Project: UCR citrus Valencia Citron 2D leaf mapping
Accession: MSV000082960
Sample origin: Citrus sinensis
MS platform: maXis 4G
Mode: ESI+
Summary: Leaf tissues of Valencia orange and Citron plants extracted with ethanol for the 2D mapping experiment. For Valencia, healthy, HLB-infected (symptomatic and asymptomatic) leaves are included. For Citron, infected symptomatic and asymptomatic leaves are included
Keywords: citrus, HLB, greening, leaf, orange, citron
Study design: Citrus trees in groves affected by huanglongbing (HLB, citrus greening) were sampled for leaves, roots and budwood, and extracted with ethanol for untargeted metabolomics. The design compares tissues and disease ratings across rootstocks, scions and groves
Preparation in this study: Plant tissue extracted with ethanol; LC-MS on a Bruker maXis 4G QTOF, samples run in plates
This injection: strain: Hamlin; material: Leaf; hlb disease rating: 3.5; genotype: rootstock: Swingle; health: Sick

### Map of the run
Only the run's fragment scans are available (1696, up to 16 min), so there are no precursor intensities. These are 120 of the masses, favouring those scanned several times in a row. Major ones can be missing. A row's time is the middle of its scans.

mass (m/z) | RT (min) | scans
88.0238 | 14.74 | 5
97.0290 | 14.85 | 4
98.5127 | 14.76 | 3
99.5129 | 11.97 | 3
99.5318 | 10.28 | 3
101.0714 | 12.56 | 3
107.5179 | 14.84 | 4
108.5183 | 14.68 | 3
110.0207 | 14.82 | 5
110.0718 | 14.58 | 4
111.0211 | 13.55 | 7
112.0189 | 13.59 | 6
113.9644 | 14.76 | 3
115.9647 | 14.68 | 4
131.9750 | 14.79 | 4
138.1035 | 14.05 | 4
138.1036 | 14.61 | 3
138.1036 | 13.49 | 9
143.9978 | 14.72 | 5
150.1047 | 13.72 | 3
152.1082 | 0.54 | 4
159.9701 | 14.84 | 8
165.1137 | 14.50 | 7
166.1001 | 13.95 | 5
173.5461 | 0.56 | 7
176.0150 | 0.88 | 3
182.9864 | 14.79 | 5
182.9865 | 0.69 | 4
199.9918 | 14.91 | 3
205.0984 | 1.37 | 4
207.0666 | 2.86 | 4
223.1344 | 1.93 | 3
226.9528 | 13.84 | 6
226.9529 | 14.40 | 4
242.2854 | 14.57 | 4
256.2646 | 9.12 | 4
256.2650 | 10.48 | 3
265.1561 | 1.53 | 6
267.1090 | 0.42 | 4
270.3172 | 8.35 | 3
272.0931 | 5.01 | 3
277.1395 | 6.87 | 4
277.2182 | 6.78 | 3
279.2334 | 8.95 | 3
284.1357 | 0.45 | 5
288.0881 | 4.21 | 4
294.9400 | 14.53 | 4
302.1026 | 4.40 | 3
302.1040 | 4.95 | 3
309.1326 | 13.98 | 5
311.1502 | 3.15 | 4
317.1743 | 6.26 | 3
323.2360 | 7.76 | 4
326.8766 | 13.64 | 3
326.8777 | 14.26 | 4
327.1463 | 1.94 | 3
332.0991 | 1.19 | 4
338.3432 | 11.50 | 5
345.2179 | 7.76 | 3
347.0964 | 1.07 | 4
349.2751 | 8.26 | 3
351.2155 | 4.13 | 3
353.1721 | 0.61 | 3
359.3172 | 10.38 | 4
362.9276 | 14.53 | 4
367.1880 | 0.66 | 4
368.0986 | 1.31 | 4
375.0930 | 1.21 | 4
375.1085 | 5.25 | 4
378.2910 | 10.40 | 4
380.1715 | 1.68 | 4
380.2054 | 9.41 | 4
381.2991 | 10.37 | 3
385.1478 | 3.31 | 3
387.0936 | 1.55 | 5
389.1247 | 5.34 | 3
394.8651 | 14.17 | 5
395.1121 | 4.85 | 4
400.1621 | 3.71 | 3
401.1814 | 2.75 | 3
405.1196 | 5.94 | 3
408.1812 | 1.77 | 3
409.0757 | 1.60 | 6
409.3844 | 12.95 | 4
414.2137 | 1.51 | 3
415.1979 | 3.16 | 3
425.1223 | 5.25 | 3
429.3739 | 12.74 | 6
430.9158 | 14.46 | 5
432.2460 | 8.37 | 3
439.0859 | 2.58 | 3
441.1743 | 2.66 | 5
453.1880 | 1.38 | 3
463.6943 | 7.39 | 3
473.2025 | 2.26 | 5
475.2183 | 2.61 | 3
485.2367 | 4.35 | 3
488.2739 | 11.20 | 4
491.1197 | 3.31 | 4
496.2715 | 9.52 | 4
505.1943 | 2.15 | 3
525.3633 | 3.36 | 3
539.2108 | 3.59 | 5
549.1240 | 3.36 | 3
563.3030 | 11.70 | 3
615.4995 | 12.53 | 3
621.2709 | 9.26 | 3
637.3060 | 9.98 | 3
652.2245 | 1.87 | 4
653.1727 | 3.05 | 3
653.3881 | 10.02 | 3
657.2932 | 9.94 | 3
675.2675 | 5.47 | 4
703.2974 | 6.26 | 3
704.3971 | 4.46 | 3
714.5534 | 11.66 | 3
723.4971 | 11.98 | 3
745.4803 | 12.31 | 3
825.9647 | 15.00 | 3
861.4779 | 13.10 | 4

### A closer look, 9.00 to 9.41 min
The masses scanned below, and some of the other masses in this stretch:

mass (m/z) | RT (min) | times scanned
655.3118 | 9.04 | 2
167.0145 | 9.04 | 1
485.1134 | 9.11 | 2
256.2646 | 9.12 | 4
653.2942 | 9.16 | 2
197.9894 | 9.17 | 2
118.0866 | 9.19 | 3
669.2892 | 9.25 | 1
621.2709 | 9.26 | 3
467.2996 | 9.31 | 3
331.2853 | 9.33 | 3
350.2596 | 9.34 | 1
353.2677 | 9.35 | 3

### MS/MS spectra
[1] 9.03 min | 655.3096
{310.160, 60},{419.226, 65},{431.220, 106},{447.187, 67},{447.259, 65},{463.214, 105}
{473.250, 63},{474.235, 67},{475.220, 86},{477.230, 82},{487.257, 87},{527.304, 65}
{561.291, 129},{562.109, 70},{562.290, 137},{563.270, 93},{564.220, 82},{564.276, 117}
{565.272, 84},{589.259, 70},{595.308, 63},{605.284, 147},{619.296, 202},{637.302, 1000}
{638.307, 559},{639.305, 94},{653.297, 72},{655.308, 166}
Ion formula probably C37H43N4O7+.
Fragment ions: 447.259: C23H35N4O5+ | 561.291: C33H41N2O6+ loss of C4H2N2O | 562.290: C32H40N3O6+ loss of C5H3NO | 564.276: C36H38NO5+ loss of CH5N3O2 | 565.272: C35H37N2O5+ loss of C2H6N2O2 | 619.296: C37H39N4O5+ loss of 2 H2O | 637.302: C37H41N4O6+ loss of H2O | 655.308: C37H43N4O7+ (precursor)

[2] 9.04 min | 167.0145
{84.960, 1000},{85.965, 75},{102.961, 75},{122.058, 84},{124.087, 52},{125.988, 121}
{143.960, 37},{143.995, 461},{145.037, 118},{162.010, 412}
Reads as manganese adduct ion (MnC6H10NO+).

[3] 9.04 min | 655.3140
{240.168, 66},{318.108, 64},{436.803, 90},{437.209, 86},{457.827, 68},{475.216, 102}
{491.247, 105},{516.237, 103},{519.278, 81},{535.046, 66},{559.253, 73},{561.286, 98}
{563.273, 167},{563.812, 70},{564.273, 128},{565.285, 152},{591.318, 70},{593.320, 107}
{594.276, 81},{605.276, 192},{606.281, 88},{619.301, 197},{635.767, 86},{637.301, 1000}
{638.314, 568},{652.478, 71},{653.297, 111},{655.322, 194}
Ion formula probably C37H43N4O7+.
Fragment ions: 240.168: C12H22N3O2+ | 318.108: C15H16N3O5+ | 516.237: C31H34NO6+ | 559.253: C31H35N4O6+ loss of C6H8O | 563.273: C32H39N2O7+ loss of C5H4N2 | 605.276: C36H37N4O5+ | 637.301: C37H41N4O6+ loss of H2O

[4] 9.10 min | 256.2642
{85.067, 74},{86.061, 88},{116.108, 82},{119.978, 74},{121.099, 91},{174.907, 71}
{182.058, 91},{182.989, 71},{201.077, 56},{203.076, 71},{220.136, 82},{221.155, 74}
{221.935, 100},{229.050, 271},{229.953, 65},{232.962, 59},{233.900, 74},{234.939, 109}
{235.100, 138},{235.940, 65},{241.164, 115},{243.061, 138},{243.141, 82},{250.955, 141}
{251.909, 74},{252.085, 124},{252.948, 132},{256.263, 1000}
Ion formula probably C16H34NO+. A better scan would help confirm this. Some main peaks are unassigned, so the spectrum may be mixed.

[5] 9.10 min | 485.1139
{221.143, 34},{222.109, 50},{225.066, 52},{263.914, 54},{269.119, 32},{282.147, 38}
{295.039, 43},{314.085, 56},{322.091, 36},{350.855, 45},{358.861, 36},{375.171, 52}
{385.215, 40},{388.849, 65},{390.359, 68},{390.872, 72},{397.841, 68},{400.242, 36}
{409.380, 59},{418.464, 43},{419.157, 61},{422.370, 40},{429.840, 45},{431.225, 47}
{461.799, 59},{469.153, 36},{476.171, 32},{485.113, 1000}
Ion formula probably C23H21F3N2NaO3S+. This ion alone may not settle the call.

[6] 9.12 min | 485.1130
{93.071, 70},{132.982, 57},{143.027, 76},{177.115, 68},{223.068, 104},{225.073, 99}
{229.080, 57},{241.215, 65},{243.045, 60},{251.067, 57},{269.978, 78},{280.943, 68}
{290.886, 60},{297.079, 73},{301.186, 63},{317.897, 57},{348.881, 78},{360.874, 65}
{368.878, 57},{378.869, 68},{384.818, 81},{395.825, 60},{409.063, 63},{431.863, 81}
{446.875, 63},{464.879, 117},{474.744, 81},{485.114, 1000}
Ion formula probably C23H21F3N2NaO3S+. This ion alone may not settle the call.

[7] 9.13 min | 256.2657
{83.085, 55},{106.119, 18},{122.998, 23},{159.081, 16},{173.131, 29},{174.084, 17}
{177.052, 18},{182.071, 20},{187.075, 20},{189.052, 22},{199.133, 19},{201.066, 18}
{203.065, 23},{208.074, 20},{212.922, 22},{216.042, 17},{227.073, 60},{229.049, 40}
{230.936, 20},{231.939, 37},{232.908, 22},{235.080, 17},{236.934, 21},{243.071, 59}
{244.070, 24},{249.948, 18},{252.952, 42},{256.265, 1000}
Ion formula probably C16H34NO+. A better scan would help confirm this.

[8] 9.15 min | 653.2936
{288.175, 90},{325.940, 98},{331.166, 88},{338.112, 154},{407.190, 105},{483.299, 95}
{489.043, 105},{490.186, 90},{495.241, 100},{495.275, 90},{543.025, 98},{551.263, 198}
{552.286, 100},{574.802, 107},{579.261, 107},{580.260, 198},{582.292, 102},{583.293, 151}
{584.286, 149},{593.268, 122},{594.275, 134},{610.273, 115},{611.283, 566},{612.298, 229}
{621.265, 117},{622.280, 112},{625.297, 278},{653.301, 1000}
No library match. Formula: undetermined. Neutral losses: CO to 625.297, CH4O to 621.265, C2H2O to 611.283.

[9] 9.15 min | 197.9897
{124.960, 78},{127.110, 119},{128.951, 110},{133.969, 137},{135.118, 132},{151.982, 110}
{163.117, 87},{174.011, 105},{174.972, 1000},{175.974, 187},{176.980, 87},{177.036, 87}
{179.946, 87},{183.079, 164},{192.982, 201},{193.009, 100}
Likely inorganic or metal-containing ion. A better scan would help confirm this.

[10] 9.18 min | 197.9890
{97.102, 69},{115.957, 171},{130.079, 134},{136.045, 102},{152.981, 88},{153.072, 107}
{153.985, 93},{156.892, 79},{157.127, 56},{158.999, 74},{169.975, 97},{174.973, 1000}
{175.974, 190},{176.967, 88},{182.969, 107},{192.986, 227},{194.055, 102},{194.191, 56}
Likely inorganic or metal-containing ion. A better scan would help confirm this.

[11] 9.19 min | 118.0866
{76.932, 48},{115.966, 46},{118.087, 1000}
The ion is C5H12NO2+. A better scan would help confirm this.

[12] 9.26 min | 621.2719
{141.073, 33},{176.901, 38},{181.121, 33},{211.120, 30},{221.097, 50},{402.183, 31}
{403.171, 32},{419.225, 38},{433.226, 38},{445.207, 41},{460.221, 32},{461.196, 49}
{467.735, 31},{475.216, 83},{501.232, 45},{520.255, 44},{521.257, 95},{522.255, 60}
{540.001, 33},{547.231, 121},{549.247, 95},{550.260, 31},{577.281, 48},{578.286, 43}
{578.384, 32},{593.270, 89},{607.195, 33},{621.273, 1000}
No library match. Formula: undetermined. Neutral losses: CO2 to 577.281, C6H10O4 to 475.216.

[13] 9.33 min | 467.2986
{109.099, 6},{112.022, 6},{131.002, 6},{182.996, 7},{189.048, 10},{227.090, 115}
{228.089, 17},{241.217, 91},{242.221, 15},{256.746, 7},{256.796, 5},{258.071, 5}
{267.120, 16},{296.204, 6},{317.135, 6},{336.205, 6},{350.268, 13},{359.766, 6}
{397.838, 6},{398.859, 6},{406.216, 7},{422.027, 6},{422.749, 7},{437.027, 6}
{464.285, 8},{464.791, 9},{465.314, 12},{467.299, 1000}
Ion formula probably C24H44NaO7+. This ion alone may not settle the call.
Fragment ions: 241.217: C15H29O2+ | 267.120: C12H20NaO5+ | 467.299: C24H44NaO7+ (precursor)

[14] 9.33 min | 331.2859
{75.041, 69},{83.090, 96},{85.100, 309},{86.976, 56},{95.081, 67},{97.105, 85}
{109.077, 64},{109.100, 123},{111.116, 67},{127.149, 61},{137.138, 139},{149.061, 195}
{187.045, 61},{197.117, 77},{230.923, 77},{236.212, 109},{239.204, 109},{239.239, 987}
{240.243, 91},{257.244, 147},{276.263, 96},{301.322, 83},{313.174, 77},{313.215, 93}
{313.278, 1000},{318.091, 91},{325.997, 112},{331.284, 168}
The ion is C19H39O4+.

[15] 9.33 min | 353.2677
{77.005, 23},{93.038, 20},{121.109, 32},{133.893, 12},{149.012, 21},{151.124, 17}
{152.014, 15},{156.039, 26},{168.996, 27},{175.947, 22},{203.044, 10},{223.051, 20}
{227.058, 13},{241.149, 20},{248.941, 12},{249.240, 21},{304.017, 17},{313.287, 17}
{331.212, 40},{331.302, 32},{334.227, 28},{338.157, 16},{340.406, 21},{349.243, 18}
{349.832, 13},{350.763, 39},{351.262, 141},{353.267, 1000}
The ion is C19H38NaO4+. This ion alone may not settle the call.

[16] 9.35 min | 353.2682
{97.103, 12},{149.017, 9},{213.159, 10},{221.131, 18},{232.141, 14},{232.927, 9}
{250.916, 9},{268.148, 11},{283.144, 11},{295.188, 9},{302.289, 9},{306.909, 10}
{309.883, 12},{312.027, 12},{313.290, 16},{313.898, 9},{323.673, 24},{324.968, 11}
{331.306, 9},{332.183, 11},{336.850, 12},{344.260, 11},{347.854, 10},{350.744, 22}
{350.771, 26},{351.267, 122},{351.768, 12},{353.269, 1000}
The ion is C19H38NaO4+. This ion alone may not settle the call.

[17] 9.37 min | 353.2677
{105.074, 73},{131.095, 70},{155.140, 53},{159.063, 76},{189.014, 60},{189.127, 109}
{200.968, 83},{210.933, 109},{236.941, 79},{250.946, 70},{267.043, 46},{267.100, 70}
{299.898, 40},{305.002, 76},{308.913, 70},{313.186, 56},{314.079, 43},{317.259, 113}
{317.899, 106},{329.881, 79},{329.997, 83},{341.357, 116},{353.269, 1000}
Ion formula probably C19H38NaO4+. This ion alone may not settle the call.

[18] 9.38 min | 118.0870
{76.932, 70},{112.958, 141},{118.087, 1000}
Ion formula probably C5H12NO2+.

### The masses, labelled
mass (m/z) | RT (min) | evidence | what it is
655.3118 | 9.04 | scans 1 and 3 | tentatively C37H43N4O7+
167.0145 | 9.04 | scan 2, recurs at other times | probably a manganese adduct ion (perhaps background, or a peak's tail)
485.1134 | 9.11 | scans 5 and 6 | tentatively C23H21F3N2NaO3S+
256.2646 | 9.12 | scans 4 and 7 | tentatively C16H34NO+ (the spectrum may be mixed)
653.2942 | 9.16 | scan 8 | no label
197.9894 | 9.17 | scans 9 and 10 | probably an inorganic or metal-containing ion
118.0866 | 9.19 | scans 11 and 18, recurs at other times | probably C5H12NO2+ (perhaps background, or a peak's tail)
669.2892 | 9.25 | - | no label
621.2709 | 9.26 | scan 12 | no label
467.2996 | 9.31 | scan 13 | tentatively C24H44NaO7+
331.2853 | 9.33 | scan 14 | probably C19H39O4+
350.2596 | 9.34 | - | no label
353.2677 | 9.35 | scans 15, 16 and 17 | probably C19H38NaO4+